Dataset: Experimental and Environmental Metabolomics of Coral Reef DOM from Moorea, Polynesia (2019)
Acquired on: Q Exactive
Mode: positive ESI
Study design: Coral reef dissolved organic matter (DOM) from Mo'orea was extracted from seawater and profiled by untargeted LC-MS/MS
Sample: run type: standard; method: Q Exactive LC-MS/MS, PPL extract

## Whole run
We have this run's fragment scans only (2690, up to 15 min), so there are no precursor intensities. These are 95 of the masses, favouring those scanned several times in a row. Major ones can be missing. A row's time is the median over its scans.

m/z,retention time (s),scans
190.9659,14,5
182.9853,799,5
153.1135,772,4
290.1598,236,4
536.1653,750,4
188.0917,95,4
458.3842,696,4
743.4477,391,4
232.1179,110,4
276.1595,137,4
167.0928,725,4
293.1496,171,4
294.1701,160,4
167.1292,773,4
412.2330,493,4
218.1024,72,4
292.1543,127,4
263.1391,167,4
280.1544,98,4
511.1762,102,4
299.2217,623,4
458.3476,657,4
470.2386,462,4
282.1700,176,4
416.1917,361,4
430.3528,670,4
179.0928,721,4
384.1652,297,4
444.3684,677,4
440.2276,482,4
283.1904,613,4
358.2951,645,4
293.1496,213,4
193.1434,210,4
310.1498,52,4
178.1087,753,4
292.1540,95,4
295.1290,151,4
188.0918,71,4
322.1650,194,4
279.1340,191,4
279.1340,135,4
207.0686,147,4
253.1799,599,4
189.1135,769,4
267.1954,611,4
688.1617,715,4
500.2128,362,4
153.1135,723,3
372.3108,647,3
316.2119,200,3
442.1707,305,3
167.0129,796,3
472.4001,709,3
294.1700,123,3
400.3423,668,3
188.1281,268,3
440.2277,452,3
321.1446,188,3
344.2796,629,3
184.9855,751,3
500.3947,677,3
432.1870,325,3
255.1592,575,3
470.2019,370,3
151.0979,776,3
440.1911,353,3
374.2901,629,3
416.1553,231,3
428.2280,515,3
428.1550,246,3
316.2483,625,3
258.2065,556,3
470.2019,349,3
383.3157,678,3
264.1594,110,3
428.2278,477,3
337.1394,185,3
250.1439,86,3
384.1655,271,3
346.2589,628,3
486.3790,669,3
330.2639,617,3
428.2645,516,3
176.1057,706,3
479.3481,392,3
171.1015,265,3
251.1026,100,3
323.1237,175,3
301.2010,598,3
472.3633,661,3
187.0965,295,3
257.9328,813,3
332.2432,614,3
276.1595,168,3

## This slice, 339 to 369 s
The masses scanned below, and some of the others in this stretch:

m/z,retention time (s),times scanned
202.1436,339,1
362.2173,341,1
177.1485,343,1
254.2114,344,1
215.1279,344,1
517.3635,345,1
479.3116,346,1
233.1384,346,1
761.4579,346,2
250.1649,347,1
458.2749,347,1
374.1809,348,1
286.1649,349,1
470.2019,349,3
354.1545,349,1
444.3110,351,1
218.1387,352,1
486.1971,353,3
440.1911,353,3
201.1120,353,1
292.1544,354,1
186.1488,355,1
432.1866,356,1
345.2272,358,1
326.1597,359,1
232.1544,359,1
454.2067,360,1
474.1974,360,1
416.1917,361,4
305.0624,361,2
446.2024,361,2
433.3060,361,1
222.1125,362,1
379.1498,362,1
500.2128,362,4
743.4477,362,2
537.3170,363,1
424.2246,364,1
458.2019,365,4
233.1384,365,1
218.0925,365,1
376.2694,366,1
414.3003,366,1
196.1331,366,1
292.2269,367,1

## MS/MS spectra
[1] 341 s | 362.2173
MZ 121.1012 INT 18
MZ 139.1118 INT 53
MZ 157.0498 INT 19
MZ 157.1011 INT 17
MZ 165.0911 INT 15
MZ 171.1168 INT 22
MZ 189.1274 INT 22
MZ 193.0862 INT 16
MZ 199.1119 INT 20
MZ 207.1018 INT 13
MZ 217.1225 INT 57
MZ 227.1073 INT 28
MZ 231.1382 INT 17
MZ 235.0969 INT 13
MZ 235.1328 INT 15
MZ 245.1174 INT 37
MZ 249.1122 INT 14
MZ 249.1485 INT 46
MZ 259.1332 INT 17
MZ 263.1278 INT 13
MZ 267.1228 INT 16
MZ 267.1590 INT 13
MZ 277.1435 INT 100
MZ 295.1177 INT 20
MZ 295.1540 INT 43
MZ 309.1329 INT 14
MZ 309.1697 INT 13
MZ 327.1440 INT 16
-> Ion C17H32NO7+, likely [M+NH4]+ of C17H28O7; structure open.

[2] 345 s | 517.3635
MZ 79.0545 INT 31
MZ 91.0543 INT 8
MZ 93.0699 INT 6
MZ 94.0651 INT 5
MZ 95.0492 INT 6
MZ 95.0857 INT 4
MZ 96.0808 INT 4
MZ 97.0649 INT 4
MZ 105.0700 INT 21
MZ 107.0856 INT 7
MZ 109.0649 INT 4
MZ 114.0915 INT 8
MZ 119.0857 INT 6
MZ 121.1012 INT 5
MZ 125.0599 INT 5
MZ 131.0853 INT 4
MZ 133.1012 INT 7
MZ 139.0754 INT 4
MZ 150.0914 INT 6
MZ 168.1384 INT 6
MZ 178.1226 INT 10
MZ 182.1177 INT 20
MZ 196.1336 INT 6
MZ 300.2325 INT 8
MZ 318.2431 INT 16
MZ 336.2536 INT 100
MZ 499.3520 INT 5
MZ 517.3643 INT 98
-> Composition C30H49N2O5+; not identified further.

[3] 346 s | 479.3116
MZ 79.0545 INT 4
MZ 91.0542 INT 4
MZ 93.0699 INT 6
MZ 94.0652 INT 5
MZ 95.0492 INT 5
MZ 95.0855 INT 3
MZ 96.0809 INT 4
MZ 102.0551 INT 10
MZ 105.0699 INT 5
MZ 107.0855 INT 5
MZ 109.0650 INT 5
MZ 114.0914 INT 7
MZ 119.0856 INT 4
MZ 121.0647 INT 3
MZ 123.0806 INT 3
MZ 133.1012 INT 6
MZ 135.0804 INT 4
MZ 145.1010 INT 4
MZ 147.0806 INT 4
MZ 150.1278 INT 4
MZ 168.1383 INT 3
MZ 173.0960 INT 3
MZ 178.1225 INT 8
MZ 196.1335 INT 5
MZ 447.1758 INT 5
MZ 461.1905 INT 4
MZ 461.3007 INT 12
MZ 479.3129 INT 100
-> Tentative composition C26H43N2O6+.

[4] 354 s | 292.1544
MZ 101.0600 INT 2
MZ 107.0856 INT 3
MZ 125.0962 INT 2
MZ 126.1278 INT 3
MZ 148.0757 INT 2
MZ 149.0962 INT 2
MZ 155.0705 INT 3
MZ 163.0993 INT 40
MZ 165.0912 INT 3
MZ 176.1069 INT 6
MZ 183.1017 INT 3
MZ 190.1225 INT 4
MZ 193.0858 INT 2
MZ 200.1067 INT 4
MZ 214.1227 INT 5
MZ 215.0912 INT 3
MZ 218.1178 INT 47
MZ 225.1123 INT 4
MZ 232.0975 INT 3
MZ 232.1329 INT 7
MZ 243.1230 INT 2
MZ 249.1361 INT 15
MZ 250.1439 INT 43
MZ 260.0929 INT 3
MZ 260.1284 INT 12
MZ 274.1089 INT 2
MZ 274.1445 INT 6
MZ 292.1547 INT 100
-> Assigned product ions: 260.1284 C15H18NO3+, 250.1439 C14H20NO3+, 232.1329 C14H18NO2+, 218.1178 C13H16NO2+. Ion C16H22NO4+, likely [M+H]+ of C16H21NO4; structure open.

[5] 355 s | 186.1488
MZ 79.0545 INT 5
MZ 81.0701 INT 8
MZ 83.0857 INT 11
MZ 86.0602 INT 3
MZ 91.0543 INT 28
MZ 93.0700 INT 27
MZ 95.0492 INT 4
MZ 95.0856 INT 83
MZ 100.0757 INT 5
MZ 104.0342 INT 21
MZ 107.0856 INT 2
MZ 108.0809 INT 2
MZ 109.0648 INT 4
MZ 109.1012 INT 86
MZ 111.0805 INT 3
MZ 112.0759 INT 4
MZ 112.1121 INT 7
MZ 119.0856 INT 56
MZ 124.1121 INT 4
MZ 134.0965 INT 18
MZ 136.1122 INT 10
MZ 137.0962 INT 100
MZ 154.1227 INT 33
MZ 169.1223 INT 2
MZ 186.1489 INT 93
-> Composition C10H20NO2+; not identified further.

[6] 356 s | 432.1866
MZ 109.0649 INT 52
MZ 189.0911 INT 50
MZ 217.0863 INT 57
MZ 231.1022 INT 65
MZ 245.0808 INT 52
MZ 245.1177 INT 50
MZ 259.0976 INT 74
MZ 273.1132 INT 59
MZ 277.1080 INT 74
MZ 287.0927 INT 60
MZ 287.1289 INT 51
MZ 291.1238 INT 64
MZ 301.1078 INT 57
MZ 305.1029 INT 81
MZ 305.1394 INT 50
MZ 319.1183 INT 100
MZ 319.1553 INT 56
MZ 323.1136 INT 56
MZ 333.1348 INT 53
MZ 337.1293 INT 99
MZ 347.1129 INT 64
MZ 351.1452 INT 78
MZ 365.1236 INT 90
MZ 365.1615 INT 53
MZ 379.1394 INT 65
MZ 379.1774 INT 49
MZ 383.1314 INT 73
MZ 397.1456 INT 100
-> Peaks explained: 337.1293 C17H21O7+, 319.1183 C17H19O6+. Ion C19H30NO10+, likely [M+NH4]+ of C19H26O10; structure open.

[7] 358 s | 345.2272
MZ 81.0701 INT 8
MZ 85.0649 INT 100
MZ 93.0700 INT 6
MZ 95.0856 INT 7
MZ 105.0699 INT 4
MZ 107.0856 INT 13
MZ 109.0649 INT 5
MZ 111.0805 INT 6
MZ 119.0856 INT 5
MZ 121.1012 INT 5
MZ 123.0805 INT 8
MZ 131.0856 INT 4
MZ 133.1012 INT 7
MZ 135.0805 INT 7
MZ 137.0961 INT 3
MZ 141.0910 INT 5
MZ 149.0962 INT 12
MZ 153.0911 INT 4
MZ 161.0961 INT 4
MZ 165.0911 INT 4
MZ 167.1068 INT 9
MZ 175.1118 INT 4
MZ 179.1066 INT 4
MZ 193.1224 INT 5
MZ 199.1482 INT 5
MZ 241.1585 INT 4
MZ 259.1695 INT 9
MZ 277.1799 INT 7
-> Fragments: 259.1695 C17H23O2+, 149.0962 C10H13O+, 107.0856 C8H11+, 85.0649 C5H9O+. Ion C18H33O6+, likely [M+H]+ of C18H32O6; structure open.

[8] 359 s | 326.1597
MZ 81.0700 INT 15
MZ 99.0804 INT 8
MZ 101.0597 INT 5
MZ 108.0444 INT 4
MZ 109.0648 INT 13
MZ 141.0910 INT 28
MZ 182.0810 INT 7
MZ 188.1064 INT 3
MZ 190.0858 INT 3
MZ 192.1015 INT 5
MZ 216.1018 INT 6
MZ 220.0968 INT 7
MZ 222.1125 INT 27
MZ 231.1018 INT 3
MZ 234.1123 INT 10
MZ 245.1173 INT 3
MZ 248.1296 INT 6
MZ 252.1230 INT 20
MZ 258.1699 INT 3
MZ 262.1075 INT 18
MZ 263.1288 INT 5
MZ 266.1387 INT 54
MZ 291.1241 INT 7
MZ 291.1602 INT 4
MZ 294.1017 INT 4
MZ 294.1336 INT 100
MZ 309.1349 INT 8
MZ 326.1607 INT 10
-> Assigned ions: 294.1336 C15H20NO5+, 266.1387 C14H20NO4+, 262.1075 C14H16NO4+, 252.1230 C13H18NO4+, 222.1125 C12H16NO3+, 141.0910 C8H13O2+. Composition C16H24NO6+; not identified further.

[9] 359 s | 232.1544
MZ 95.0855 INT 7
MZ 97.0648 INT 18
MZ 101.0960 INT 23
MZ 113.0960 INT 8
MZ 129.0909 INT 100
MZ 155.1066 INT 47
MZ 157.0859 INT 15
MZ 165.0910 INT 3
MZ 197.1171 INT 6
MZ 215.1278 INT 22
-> Composition C11H22NO4+; not identified further.

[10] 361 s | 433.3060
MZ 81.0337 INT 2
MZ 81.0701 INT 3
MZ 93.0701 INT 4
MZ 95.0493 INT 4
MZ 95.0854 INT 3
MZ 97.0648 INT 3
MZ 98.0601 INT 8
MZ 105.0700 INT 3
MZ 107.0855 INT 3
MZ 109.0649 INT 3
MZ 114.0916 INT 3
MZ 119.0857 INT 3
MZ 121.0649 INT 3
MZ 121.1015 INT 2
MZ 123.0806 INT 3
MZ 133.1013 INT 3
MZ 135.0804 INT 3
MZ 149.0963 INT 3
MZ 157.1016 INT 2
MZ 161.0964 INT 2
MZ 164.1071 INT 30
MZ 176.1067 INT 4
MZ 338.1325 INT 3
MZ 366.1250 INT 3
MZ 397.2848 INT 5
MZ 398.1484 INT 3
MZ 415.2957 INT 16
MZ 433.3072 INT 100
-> Composition C25H41N2O4+; not identified further.

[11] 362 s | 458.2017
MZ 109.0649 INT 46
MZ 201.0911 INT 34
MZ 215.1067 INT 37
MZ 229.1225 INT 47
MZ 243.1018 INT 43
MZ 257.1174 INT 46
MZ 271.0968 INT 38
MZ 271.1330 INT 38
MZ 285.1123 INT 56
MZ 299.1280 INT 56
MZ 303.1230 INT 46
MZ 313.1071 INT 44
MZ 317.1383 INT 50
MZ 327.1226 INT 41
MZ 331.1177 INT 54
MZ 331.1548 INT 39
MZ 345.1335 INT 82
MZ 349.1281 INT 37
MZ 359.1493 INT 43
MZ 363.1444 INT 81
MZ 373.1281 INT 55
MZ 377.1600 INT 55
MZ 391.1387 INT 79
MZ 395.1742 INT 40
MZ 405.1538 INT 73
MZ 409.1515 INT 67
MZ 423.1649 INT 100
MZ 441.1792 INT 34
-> Ion C21H32NO10+, likely [M+NH4]+ of C21H28O10; structure open.

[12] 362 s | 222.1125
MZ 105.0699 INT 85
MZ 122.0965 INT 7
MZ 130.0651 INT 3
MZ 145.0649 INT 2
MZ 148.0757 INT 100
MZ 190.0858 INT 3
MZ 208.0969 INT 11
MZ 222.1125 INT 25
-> Peaks explained: 208.0969 C11H14NO3+, 148.0757 C9H10NO+, 105.0699 C8H9+. Composition C12H16NO3+; not identified further. Likely class: Fatty Acyls.

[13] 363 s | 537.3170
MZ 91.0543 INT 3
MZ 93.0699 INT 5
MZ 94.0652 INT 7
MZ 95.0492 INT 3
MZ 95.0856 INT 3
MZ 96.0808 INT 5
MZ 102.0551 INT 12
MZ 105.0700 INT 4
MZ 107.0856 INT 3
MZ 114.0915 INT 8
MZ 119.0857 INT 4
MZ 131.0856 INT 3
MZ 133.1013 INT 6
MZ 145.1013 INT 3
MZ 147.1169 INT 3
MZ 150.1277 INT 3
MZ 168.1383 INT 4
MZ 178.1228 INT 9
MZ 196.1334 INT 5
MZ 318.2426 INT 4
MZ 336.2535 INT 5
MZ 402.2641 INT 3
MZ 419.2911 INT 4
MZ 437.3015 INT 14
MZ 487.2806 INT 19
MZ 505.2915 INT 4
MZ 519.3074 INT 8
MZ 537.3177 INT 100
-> Peaks explained: 519.3074 C28H43N2O7+, 487.2806 C27H39N2O6+, 437.3015 C24H41N2O5+, 178.1228 C11H16NO+, 114.0915 C6H12NO+, 102.0551 C4H8NO2+. Composition C28H45N2O8+; not identified further.

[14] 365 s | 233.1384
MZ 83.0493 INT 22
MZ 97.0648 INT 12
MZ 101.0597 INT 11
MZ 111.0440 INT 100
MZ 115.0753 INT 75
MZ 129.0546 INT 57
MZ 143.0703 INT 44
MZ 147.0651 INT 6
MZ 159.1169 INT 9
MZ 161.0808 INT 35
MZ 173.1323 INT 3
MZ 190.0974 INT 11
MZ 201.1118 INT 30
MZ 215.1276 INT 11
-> Ion C11H21O5+, likely [M+H]+ of C11H20O5; structure open.
Possible structures for C11H20O5 [M+H]+ (probability): 15% 6-O-(4-hydroxybutyl) 1-O-methyl hexanedioate, COC(=O)CCCCC(=O)OCCCCO; 15% 7-(4-hydroxybutoxy)-7-oxoheptanoic acid, O=C(O)CCCCCC(=O)OCCCCO; 3% neopentyl glycol adipate, CC(C)(CO)COC(=O)CCCCC(=O)O; 67% something else

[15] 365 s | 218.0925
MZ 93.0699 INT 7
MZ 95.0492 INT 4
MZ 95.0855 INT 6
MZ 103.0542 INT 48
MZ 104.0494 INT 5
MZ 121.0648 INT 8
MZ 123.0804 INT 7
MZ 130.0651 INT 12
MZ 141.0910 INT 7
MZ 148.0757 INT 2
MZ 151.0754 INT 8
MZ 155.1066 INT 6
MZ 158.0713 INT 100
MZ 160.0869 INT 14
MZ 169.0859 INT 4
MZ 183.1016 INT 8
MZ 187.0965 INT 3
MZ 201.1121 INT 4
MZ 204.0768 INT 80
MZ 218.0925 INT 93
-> Ion C11H12N3O2+, likely [M+H]+ of C11H11N3O2; structure open. Likely class: Diazanaphthalenes.
Possible structures for C11H11N3O2 [M+H]+ (probability): 14% COC(=O)c1nnc2cc(C)c(C)cc2n1 (in silico); 86% something else

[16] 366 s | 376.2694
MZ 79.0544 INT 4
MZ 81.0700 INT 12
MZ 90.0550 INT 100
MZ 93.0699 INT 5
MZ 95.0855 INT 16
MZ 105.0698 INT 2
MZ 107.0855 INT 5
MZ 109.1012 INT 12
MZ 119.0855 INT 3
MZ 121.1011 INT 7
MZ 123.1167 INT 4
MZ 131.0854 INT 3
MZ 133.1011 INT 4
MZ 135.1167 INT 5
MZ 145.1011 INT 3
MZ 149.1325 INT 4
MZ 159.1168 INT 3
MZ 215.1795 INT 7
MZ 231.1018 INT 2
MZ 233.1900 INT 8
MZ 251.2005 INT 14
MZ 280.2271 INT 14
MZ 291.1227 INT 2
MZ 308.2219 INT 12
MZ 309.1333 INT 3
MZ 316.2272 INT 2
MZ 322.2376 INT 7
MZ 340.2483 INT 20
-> Ion C19H38NO6+, likely [M+H]+ of C19H37NO6; structure open. Likely class: Carboxylic acids and derivatives.

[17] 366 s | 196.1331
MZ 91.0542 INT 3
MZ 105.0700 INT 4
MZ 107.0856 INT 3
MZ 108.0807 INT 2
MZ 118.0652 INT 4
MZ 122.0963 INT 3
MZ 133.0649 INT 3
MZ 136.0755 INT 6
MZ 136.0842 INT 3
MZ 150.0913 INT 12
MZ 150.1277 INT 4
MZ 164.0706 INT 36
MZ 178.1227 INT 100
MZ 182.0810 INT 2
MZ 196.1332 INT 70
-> Assigned product ions: 178.1227 C11H16NO+, 150.1277 C10H16N+, 150.0913 C9H12NO+, 136.0755 C8H10NO+, 118.0652 C8H8N+. Composition C11H18NO2+; not identified further.

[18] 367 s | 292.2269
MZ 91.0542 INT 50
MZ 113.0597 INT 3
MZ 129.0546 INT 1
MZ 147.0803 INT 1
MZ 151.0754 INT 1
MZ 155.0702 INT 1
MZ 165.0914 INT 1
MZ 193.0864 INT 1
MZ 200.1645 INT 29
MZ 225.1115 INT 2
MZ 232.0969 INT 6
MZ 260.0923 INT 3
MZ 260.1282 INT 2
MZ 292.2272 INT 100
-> Peaks explained: 200.1645 C11H22NO2+, 113.0597 C6H9O2+, 91.0542 C7H7+. Ion C18H30NO2+, likely [M]+ of C18H30NO2; structure open.
Possible structures for C18H30NO2 [M]+ (probability): 16% C[N+](C)(CCCCCCCCC(=O)O)Cc1ccccc1 (in silico); 84% something else

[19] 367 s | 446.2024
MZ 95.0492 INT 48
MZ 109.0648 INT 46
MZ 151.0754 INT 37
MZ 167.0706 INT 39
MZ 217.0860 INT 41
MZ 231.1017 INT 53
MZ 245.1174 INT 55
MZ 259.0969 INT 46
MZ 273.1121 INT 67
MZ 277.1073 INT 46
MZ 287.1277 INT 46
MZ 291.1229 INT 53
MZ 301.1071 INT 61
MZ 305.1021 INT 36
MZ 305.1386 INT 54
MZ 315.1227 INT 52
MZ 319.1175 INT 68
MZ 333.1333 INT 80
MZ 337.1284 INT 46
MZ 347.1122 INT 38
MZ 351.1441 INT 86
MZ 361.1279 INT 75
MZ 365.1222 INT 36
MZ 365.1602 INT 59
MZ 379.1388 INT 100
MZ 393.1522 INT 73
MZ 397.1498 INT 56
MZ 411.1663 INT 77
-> Fragments: 411.1663 C20H27O9+, 379.1388 C19H23O8+, 351.1441 C18H23O7+, 333.1333 C18H21O6+. Ion C20H32NO10+, likely [M+NH4]+ of C20H28O10; structure open.

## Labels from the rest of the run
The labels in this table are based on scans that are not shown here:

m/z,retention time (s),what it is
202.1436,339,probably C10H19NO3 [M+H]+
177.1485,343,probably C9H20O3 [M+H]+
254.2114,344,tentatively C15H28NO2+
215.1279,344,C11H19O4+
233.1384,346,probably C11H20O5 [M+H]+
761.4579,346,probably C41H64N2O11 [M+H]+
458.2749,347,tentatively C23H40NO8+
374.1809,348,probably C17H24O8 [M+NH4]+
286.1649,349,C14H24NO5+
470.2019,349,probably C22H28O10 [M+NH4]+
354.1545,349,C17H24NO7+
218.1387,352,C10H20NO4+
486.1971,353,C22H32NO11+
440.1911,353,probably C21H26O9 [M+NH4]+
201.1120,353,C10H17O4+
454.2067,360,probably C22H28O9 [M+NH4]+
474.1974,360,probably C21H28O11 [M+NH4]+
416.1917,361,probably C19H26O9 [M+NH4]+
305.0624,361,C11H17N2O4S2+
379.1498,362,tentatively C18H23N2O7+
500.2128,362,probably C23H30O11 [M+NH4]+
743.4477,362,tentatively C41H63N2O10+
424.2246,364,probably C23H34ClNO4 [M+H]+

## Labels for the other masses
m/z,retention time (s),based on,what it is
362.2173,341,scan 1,probably C17H28O7 [M+NH4]+
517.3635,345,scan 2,C30H49N2O5+
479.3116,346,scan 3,tentatively C26H43N2O6+
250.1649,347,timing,probably [M+NH4]+ of the molecule that gives 233.1384 (C11H20O5)
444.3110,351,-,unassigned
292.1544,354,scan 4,probably C16H21NO4 [M+H]+
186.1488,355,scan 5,C10H20NO2+
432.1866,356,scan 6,probably C19H26O10 [M+NH4]+
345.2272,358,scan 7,probably C18H32O6 [M+H]+
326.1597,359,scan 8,C16H24NO6+
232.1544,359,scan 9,C11H22NO4+
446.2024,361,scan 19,probably C20H28O10 [M+NH4]+
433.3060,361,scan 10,C25H41N2O4+
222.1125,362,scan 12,C12H16NO3+
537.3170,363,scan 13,C28H45N2O8+
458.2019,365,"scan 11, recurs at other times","probably C21H28O10 [M+NH4]+ (perhaps background, or a peak's tail)"
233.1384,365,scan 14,probably C11H20O5 [M+H]+
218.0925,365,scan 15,probably C11H11N3O2 [M+H]+
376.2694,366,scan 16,probably C19H37NO6 [M+H]+
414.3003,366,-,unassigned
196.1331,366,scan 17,C11H18NO2+
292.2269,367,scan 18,probably C18H30NO2 [M]+

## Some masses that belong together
- At 346 s, 2 masses probably come from one molecule, C11H20O5: 233.1384 [M+H]+ and 250.1649 [M+NH4]+.